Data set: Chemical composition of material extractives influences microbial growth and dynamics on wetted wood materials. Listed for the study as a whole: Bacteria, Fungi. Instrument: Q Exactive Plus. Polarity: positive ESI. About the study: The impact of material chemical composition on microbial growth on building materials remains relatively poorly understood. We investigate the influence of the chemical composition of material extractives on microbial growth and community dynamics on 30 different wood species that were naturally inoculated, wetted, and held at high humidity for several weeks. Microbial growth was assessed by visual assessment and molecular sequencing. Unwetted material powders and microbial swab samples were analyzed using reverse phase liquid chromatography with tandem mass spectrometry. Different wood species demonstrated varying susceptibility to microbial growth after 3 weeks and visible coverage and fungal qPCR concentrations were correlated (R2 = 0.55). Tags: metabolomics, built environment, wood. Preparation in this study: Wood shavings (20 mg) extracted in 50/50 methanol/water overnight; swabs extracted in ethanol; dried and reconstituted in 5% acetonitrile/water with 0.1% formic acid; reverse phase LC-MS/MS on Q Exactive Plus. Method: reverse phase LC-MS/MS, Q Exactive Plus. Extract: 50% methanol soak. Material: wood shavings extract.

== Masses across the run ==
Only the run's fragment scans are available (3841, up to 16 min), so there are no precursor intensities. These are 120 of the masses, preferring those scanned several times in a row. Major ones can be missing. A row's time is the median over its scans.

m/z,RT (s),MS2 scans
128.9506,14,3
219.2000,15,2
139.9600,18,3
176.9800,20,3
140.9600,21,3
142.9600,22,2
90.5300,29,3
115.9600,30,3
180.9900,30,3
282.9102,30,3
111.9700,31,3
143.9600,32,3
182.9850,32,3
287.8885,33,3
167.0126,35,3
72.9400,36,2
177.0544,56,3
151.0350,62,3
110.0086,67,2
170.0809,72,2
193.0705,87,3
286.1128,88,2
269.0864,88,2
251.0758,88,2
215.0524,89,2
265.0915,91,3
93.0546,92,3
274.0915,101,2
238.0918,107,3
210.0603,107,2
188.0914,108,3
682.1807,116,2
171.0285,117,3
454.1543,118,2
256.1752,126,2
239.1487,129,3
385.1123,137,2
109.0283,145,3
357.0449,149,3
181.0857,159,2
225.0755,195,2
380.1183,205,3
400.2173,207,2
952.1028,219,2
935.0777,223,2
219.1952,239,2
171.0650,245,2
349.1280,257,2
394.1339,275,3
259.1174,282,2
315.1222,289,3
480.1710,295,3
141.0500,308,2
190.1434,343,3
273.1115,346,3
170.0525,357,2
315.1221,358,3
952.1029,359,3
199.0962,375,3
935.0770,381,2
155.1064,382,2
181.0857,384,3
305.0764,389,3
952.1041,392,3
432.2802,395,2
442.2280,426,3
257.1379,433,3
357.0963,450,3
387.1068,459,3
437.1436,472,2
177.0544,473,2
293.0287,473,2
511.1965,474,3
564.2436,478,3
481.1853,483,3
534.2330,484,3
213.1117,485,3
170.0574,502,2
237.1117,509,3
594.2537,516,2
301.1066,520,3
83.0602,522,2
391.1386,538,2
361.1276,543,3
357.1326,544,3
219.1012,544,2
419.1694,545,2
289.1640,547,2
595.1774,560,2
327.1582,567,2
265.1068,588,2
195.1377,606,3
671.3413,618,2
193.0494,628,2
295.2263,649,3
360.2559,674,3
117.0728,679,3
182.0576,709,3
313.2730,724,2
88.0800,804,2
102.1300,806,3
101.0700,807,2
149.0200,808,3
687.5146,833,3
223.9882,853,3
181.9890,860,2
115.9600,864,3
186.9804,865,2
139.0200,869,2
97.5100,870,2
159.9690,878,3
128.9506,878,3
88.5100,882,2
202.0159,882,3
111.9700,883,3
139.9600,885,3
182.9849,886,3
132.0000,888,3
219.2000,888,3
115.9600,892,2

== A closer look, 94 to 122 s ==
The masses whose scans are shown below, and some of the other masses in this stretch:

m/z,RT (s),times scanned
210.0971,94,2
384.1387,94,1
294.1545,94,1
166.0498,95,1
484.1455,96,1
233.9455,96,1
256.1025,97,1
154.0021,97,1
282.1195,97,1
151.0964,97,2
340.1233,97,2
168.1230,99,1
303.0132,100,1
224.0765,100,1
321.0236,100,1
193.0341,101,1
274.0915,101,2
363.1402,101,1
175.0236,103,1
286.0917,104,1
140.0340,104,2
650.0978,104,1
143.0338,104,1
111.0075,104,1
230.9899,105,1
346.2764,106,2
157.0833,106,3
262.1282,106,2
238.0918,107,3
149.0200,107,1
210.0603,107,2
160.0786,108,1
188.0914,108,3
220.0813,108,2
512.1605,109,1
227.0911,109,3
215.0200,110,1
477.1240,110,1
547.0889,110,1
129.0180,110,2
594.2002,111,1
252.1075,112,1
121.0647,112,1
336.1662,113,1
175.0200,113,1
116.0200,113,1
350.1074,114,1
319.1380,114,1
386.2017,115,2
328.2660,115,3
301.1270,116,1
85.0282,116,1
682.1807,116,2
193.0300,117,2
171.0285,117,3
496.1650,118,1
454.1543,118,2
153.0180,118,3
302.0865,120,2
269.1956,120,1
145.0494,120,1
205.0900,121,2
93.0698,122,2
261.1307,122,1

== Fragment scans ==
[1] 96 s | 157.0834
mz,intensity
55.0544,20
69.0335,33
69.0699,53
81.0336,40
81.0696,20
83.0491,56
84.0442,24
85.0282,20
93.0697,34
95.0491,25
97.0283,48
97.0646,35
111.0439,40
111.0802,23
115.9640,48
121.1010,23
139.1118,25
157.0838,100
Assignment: Tentative composition C6H14NaO3+. A better scan would help confirm this.

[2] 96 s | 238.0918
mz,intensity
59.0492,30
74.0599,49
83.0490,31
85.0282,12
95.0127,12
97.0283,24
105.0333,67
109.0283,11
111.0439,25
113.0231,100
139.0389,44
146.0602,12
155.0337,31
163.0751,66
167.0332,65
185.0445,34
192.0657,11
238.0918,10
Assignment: The ion is C8H16NO7+.
Peaks: 59.0492 C3H7O+ loss of C5H9NO6 | 83.0490 C5H7O+ loss of C3H9NO6 | 85.0282 C4H5O2+ loss of C4H11NO5 | 95.0127 C5H3O2+ | 97.0283 C5H5O2+ | 105.0333 C7H5O+ | 109.0283 C6H5O2+ | 111.0439 C6H7O2+ | 113.0231 C5H5O3+ | 139.0389 C7H7O3+ | 155.0337 C7H7O4+ | 167.0332 C8H7O4+ | 185.0445 C8H9O5+ loss of 2 H2O + NH3 | 238.0918 precursor

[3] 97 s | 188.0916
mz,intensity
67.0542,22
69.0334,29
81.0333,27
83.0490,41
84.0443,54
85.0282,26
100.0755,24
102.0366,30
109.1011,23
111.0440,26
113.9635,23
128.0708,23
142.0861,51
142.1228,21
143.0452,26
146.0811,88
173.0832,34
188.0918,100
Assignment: The ion is C8H14NO4+.
Peaks: 67.0542 C5H7+ loss of C3H7NO4 | 69.0334 C4H5O+ loss of C4H9NO3 | 81.0333 C5H5O+ loss of C3H9NO3 | 83.0490 C5H7O+ loss of C3H7NO3 | 84.0443 C4H6NO+ loss of C4H8O3 | 85.0282 C4H5O2+ loss of C4H9NO2 | 100.0755 C5H10NO+ loss of C3H4O3 | 111.0440 C6H7O2+ loss of C2H7NO2 | 128.0708 C6H10NO2+ loss of C2H4O2 | 142.0861 C7H12NO2+ loss of CH2O2 | 146.0811 C6H12NO3+ loss of C2H2O | 188.0918 precursor

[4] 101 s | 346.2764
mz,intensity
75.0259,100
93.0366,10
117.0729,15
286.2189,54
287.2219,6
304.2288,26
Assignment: Tentative formulas, best first: C19H40NO2S+, score 0.13. Neutral losses: C3H6 to 304.2288.

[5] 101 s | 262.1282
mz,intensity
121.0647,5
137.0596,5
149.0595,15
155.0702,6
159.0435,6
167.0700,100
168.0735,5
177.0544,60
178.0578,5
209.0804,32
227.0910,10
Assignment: [M+NH4]+ of C11H16O6; best candidate, uncertain: 1-(4-hydroxy-3,5-dimethoxyphenyl)propane-1,2,3-triol, COc1cc(C(O)C(O)CO)cc(OC)c1O. Likely class: Phenols.
Chance of each structure for C11H16O6 [M+NH4]+: 1-(4-hydroxy-3,5-dimethoxyphenyl)propane-1,2,3-triol, COc1cc(C(O)C(O)CO)cc(OC)c1O 0.52 | other 0.48
Peaks: 121.0647 C8H9O+ | 137.0596 C8H9O2+ | 149.0595 C9H9O2+ | 155.0702 C8H11O3+ loss of C3H9NO3 | 159.0435 C10H7O2+ | 167.0700 C9H11O3+ | 177.0544 C10H9O3+ | 209.0804 C11H13O4+ loss of 2 H2O + NH3 | 227.0910 C11H15O5+ loss of H2O + NH3

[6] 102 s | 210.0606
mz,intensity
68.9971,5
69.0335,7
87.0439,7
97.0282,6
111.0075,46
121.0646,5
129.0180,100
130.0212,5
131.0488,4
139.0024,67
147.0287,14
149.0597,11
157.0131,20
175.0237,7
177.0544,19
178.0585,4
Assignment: Likely Citric acid, O=C(O)CC(O)(CC(=O)O)C(=O)O (C6H8O7, [M+NH4]+). Likely class: Carboxylic acids and derivatives.
Chance of each structure for C6H8O7 [M+NH4]+: Citric acid, O=C(O)CC(O)(CC(=O)O)C(=O)O 0.80 | other 0.20
Peaks: 68.9971 C3HO2+ | 69.0335 C4H5O+ loss of C2H7NO6 | 87.0439 C4H7O2+ loss of C2H5NO5 | 97.0282 C5H5O2+ | 111.0075 C5H3O3+ | 129.0180 C5H5O4+ | 147.0287 C5H7O5+ loss of CH5NO2 | 157.0131 C6H5O5+ loss of 2 H2O + NH3 | 175.0237 C6H7O6+ loss of H2O + NH3

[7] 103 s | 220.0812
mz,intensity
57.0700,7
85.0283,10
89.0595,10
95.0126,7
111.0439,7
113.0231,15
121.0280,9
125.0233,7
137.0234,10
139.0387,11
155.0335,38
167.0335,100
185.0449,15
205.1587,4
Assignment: C8H14NO6+; most likely C8H10O6 as [M+NH4]+. No structure assigned.
Chance of each structure for C8H10O6 [M+NH4]+: 5-(1,2,3-trihydroxypropyl)furan-2-carboxylic acid, O=C(O)c1ccc(C(O)C(O)CO)o1 0.48 | 6-(1,2-dihydroxyethyl)oxepane-3,4,5-trione, O=C1COCC(C(O)CO)C(=O)C1=O 0.10 | O=C1C=C2C(O)C(CO)OC(O)C2O1 0.06 | other 0.36
Peaks: 57.0700 C4H9+ loss of C4H5NO6 | 85.0283 C4H5O2+ loss of C4H9NO4 | 89.0595 C4H9O2+ loss of C4H5NO4 | 95.0126 C5H3O2+ | 111.0439 C6H7O2+ loss of C2H7NO4 | 113.0231 C5H5O3+ loss of C3H9NO3 | 121.0280 C7H5O2+ | 125.0233 C6H5O3+ | 137.0234 C7H5O3+ | 139.0387 C7H7O3+ | 155.0335 C7H7O4+ | 167.0335 C8H7O4+ loss of 2 H2O + NH3 | 185.0449 C8H9O5+ loss of H2O + NH3

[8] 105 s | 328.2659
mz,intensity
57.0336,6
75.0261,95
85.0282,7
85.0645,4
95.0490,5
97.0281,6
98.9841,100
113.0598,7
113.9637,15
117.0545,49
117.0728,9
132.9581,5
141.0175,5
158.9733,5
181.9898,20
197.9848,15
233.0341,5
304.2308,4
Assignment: Low-mass fragments fit 117.0545 C5H9O3+, 113.0598 C6H9O2+, 85.0282 C4H5O2+, 57.0336 C3H5O+.

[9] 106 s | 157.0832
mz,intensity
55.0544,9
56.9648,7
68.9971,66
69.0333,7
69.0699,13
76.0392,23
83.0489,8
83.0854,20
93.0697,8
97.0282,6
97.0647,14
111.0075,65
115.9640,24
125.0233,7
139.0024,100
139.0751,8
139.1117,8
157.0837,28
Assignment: Tentative composition C6H14NaO3+. A better scan would help confirm this. Some main peaks are unassigned, so the spectrum may be mixed.

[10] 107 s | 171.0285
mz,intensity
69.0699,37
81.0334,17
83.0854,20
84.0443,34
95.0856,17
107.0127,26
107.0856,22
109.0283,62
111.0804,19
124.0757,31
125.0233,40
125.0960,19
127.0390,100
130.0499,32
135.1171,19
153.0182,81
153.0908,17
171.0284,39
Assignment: Tentatively Gallic acid, O=C(O)c1cc(O)c(O)c(O)c1 or a related isomer (C7H6O5, [M+H]+).
Chance of each structure for C7H6O5 [M+H]+: Gallic acid, O=C(O)c1cc(O)c(O)c(O)c1 0.36 | 7-oxabicyclo[4.2.0]octa-1(6),2,4-triene-4,5,8,8-tetrol, Oc1ccc2c(c1O)OC2(O)O 0.04 | other 0.60
Peaks: 81.0334 C5H5O+ loss of C2H2O4 | 109.0283 C6H5O2+ loss of CH2O3 | 125.0233 C6H5O3+ loss of CH2O2 | 127.0390 C6H7O3+ loss of CO2 | 153.0182 C7H5O4+ loss of H2O | 171.0284 precursor

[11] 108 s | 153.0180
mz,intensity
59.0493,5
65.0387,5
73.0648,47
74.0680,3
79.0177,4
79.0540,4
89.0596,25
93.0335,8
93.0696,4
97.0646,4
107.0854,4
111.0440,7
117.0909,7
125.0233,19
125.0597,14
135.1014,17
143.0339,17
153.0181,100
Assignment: Tentative composition C7H5O4+.

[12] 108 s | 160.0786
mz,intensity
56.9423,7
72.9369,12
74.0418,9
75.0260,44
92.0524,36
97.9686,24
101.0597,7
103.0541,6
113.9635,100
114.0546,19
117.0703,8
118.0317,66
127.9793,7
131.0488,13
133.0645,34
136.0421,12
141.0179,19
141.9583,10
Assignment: Neutral losses: C3H6 to 118.0317.

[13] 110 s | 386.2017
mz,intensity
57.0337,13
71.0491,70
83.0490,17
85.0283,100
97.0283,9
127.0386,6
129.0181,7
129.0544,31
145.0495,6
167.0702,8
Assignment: C15H32NO10+; most likely C15H28O10 as [M+NH4]+. No structure assigned.
Chance of each structure for C15H28O10 [M+NH4]+: CC(C)OC1OC(COC2OC(C)C(O)C(O)C2O)C(O)C(O)C1O 0.21 | CCCOC1OC(COC2OC(C)C(O)C(O)C2O)C(O)C(O)C1O (in silico) 0.05 | other 0.74
Peaks: 57.0337 C3H5O+ | 71.0491 C4H7O+ | 83.0490 C5H7O+ | 85.0283 C4H5O2+ | 97.0283 C5H5O2+ | 127.0386 C6H7O3+ | 129.0181 C5H5O4+ | 129.0544 C6H9O3+ | 145.0495 C6H9O4+ | 167.0702 C9H11O3+

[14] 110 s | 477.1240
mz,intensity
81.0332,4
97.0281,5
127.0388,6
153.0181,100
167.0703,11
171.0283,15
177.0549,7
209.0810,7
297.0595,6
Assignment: The ion is C19H25O14+.
Peaks: 81.0332 C5H5O+ | 97.0281 C5H5O2+ | 127.0388 C6H7O3+ | 153.0181 C7H5O4+ | 167.0703 C9H11O3+ | 171.0283 C7H7O5+ | 177.0549 C10H9O3+ | 209.0810 C11H13O4+ | 297.0595 C13H13O8+ loss of C6H12O6

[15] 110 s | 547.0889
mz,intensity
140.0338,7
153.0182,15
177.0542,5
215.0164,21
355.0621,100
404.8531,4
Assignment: Tentative composition C19H24NaO17+.
Peaks: 153.0182 C7H5O4+ | 177.0542 C10H9O3+ | 215.0164 C6H8NaO7+ | 355.0621 C13H16NaO10+ loss of C6H8O7

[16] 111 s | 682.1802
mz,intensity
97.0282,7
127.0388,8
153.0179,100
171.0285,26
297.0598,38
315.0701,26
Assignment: C26H36NO20+; most likely C13H16O10 as [2M+NH4]+. No structure assigned. This ion alone may not settle the call.
Peaks: 97.0282 C5H5O2+ | 127.0388 C6H7O3+ | 153.0179 C7H5O4+ | 171.0285 C7H7O5+ | 297.0598 C13H13O8+ | 315.0701 C13H15O9+

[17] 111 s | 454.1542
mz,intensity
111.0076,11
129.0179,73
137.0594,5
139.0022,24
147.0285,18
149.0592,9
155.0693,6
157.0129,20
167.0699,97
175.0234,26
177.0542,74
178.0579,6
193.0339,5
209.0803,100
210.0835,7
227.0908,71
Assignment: Tentative formulas, best first: C17H28NO13+, score 0.84. Assuming C17H28NO13+: assigned product ions: 227.0908 C11H15O5+, 209.0803 C11H13O4+, 193.0339 C6H9O7+, 177.0542 C10H9O3+, 175.0234 C6H7O6+, 167.0699 C9H11O3+, 157.0129 C6H5O5+, 155.0693 C8H11O3+, 149.0592 C9H9O2+, 147.0285 C5H7O5+, 137.0594 C8H9O2+, 129.0179 C5H5O4+, 111.0076 C5H3O3+.

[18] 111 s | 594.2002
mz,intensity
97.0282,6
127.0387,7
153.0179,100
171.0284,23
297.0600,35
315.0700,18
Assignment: Tentative formulas, best first: C24H36NO16+, score 0.58; C28H36NO11S+, score 0.13. Top candidate: [M+NH4]+ of C24H32O16. Assuming C24H36NO16+: assigned ions: 315.0700 C13H15O9+, 297.0600 C13H13O8+, 171.0284 C7H7O5+, 153.0179 C7H5O4+, 127.0387 C6H7O3+, 97.0282 C5H5O2+.

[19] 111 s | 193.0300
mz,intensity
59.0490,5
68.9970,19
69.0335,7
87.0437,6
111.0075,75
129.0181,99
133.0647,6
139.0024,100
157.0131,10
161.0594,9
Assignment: Low-mass fragments fit 69.0335 C4H5O+.

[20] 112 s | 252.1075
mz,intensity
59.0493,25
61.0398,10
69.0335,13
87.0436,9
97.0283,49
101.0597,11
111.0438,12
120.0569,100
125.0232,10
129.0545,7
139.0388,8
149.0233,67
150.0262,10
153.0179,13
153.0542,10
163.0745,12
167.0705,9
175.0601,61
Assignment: C9H18NO7+; most likely C9H14O7 as [M+NH4]+. No structure assigned.
Peaks: 59.0493 C3H7O+ loss of C6H11NO6 | 69.0335 C4H5O+ loss of C5H13NO6 | 87.0436 C4H7O2+ loss of C5H11NO5 | 97.0283 C5H5O2+ | 101.0597 C5H9O2+ loss of C4H9NO5 | 111.0438 C6H7O2+ | 120.0569 C8H8O+• | 125.0232 C6H5O3+ | 129.0545 C6H9O3+ loss of C3H9NO4 | 139.0388 C7H7O3+ | 149.0233 C8H5O3+ | 153.0179 C7H5O4+ | 153.0542 C8H9O3+ | 175.0601 C7H11O5+ loss of C2H7NO2

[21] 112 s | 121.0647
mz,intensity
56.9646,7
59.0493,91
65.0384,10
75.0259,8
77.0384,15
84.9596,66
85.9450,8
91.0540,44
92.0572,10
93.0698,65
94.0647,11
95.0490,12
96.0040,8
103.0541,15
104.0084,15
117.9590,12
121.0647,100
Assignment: The ion is C8H9O+. A better scan would help confirm this.

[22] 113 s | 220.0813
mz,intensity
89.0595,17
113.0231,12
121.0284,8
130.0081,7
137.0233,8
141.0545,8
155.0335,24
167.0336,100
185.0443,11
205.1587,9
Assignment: C8H14NO6+; most likely C8H10O6 as [M+NH4]+. No structure assigned.
Chance of each structure for C8H10O6 [M+NH4]+: 5-(1,2,3-trihydroxypropyl)furan-2-carboxylic acid, O=C(O)c1ccc(C(O)C(O)CO)o1 0.48 | 6-(1,2-dihydroxyethyl)oxepane-3,4,5-trione, O=C1COCC(C(O)CO)C(=O)C1=O 0.10 | O=C1C=C2C(O)C(CO)OC(O)C2O1 0.06 | other 0.36
Peaks: 89.0595 C4H9O2+ loss of C4H5NO4 | 113.0231 C5H5O3+ loss of C3H9NO3 | 121.0284 C7H5O2+ | 137.0233 C7H5O3+ | 141.0545 C7H9O3+ loss of CH5NO3 | 155.0335 C7H7O4+ | 167.0336 C8H7O4+ loss of 2 H2O + NH3 | 185.0443 C8H9O5+ loss of H2O + NH3

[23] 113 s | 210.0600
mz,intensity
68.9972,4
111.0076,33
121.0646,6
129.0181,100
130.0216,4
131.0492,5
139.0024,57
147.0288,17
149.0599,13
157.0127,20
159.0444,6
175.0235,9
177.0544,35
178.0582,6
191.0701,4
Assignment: Likely Citric acid, O=C(O)CC(O)(CC(=O)O)C(=O)O (C6H8O7, [M+NH4]+). Likely class: Carboxylic acids and derivatives.
Chance of each structure for C6H8O7 [M+NH4]+: Citric acid, O=C(O)CC(O)(CC(=O)O)C(=O)O 0.80 | other 0.20
Peaks: 68.9972 C3HO2+ | 111.0076 C5H3O3+ | 129.0181 C5H5O4+ | 147.0288 C5H7O5+ loss of CH5NO2 | 157.0127 C6H5O5+ loss of 2 H2O + NH3 | 175.0235 C6H7O6+ loss of H2O + NH3

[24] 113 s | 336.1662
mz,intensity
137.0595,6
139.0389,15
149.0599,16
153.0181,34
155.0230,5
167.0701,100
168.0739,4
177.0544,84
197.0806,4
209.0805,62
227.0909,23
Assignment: No confident match or formula.

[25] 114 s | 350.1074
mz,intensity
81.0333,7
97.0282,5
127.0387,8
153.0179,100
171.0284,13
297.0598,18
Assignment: Comes out with scan 16, and together they fit one molecule, C13H16O10, as [2M+NH4]+ there and [M+NH4]+ here. So this ion is probably C13H20NO10+.
Peaks: 81.0333 C5H5O+ | 97.0282 C5H5O2+ | 127.0387 C6H7O3+ | 153.0179 C7H5O4+ loss of C6H15NO6 | 171.0284 C7H7O5+ loss of C6H13NO5 | 297.0598 C13H13O8+ loss of 2 H2O + NH3

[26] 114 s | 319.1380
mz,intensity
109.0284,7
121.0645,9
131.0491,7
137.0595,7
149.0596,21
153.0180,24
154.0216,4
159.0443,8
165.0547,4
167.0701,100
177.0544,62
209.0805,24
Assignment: C14H23O8+; most likely C14H22O8 as [M+H]+. No structure assigned.
Peaks: 109.0284 C6H5O2+ | 121.0645 C8H9O+ loss of C6H14O7 | 131.0491 C9H7O+ | 137.0595 C8H9O2+ loss of C6H14O6 | 149.0596 C9H9O2+ | 153.0180 C7H5O4+ | 159.0443 C10H7O2+ | 165.0547 C9H9O3+ | 167.0701 C9H11O3+ loss of C5H12O5 | 209.0805 C11H13O4+

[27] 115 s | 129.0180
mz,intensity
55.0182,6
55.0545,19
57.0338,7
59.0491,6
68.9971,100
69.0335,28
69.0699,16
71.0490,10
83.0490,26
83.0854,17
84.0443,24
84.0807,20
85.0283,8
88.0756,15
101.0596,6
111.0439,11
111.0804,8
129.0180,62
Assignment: Neutral losses: C2H4O2 to 68.9971. Low-mass fragments fit 85.0283 C4H5O2+, 57.0338 C3H5O+, 55.0182 C3H3O+.

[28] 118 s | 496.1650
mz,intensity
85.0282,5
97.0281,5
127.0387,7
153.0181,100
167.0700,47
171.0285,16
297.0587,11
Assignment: C19H30NO14+; most likely C19H26O14 as [M+NH4]+. No structure assigned.
Peaks: 85.0282 C4H5O2+ | 97.0281 C5H5O2+ | 127.0387 C6H7O3+ | 153.0181 C7H5O4+ | 167.0700 C9H11O3+ | 171.0285 C7H7O5+

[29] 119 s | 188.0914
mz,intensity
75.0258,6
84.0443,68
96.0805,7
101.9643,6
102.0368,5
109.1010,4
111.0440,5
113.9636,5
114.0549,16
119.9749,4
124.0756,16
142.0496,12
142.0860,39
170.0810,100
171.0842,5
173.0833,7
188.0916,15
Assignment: C8H14NO4+; most likely C8H13NO4 as [M+H]+. No structure assigned.
Peaks: 84.0443 C4H6NO+ loss of C4H8O3 | 96.0805 C6H10N+ loss of C2H4O4 | 111.0440 C6H7O2+ loss of C2H7NO2 | 114.0549 C5H8NO2+ loss of C3H6O2 | 124.0756 C7H10NO+ loss of CH2O2 + H2O | 142.0496 C6H8NO3+ loss of C2H6O | 142.0860 C7H12NO2+ loss of CH2O2 | 170.0810 C8H12NO3+ loss of H2O | 188.0916 precursor

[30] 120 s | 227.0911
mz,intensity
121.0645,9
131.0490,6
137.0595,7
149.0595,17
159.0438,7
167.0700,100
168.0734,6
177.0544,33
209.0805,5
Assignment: C11H15O5+; most likely C11H14O5 as [M+H]+. No structure assigned.
Peaks: 121.0645 C8H9O+ loss of C3H6O4 | 131.0490 C9H7O+ | 137.0595 C8H9O2+ loss of C3H6O3 | 149.0595 C9H9O2+ loss of C2H6O3 | 159.0438 C10H7O2+ | 167.0700 C9H11O3+ loss of C2H4O2 | 177.0544 C10H9O3+ | 209.0805 C11H13O4+ loss of H2O

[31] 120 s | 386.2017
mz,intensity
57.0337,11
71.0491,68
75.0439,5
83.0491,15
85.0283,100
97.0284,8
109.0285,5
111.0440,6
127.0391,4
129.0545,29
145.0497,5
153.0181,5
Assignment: C15H32NO10+; most likely C15H28O10 as [M+NH4]+. No structure assigned. Likely class: Organooxygen compounds.
Chance of each structure for C15H28O10 [M+NH4]+: CC(C)OC1OC(COC2OC(C)C(O)C(O)C2O)C(O)C(O)C1O 0.21 | CCCOC1OC(COC2OC(C)C(O)C(O)C2O)C(O)C(O)C1O (in silico) 0.05 | other 0.74
Peaks: 57.0337 C3H5O+ | 71.0491 C4H7O+ | 75.0439 C3H7O2+ | 83.0491 C5H7O+ | 85.0283 C4H5O2+ | 97.0284 C5H5O2+ | 109.0285 C6H5O2+ | 111.0440 C6H7O2+ | 127.0391 C6H7O3+ | 129.0545 C6H9O3+ | 145.0497 C6H9O4+ | 153.0181 C7H5O4+

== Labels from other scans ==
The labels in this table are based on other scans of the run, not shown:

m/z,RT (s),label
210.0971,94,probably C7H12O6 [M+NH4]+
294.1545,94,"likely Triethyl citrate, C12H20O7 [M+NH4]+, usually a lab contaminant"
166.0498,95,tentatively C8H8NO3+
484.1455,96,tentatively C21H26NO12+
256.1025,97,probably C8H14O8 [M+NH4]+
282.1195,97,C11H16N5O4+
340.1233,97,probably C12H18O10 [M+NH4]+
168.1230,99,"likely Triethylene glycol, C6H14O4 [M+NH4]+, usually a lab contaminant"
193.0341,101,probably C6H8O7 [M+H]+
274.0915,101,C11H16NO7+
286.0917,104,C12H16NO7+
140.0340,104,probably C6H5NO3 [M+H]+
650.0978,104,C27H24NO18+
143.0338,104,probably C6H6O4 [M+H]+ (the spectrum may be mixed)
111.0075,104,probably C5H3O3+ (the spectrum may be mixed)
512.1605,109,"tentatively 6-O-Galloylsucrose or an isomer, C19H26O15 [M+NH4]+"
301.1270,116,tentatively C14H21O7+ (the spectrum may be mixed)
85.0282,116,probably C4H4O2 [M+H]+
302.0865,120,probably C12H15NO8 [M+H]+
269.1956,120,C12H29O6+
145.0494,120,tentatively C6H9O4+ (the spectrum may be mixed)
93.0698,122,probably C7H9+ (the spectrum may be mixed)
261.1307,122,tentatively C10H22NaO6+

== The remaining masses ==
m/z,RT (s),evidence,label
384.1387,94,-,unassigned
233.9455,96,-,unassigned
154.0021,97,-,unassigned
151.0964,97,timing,"probably [M+H]+ of the molecule that gives 168.1230 (likely Triethylene glycol), usually a lab contaminant"
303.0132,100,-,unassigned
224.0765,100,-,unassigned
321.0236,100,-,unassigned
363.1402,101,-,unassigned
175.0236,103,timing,probably [M+H-H2O]+ of the molecule that gives 210.0603 (likely Citric acid)
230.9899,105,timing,probably [M+K]+ of the molecule that gives 210.0603 (likely Citric acid)
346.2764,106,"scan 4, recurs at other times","unassigned (perhaps background, or a peak's tail)"
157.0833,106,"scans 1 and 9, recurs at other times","tentatively C6H14NaO3+ (perhaps background, or a peak's tail)"
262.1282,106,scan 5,"tentatively 1-(4-hydroxy-3,5-dimethoxyphenyl)propane-1,2,3-triol, C11H16O6 [M+NH4]+"
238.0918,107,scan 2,C8H16NO7+
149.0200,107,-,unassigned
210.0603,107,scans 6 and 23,"likely Citric acid, C6H8O7 [M+NH4]+"
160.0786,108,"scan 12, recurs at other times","unassigned (perhaps background, or a peak's tail)"
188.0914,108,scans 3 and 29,probably C8H13NO4 [M+H]+
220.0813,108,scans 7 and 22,probably C8H10O6 [M+NH4]+
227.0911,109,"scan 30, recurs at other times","probably C11H14O5 [M+H]+ (perhaps background, or a peak's tail)"
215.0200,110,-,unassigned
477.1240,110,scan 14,C19H25O14+
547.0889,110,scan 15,tentatively C19H24NaO17+
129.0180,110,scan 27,unassigned
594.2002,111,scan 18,unassigned
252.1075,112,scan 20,probably C9H14O7 [M+NH4]+
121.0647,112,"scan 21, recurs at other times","probably C8H9O+ (perhaps background, or a peak's tail)"
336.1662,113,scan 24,unassigned
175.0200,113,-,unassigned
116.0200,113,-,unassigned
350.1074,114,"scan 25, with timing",probably [M+NH4]+ of the molecule that gives 682.1807 (C13H16O10)
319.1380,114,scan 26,probably C14H22O8 [M+H]+
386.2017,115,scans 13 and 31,probably C15H28O10 [M+NH4]+
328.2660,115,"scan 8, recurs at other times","unassigned (perhaps background, or a peak's tail)"
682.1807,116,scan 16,probably C13H16O10 [2M+NH4]+
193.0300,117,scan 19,unassigned
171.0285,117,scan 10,"tentatively Gallic acid or an isomer, C7H6O5 [M+H]+"
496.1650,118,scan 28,probably C19H26O14 [M+NH4]+
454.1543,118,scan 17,unassigned
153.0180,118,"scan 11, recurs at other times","tentatively C7H5O4+ (perhaps background, or a peak's tail)"
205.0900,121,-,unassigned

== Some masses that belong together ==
- At 99 s, 2 masses probably come from one molecule, likely Triethylene glycol (C6H14O4), usually a lab contaminant: 168.1230 [M+NH4]+ and 151.0964 [M+H]+.
- At 107 s, 3 masses probably come from one molecule, likely Citric acid (C6H8O7): 210.0603 [M+NH4]+, 230.9899 [M+K]+ and 175.0236 [M+H-H2O]+.
- At 116 s, 2 masses probably come from one molecule, C13H16O10: 682.1807 [2M+NH4]+ and 350.1074 [M+NH4]+.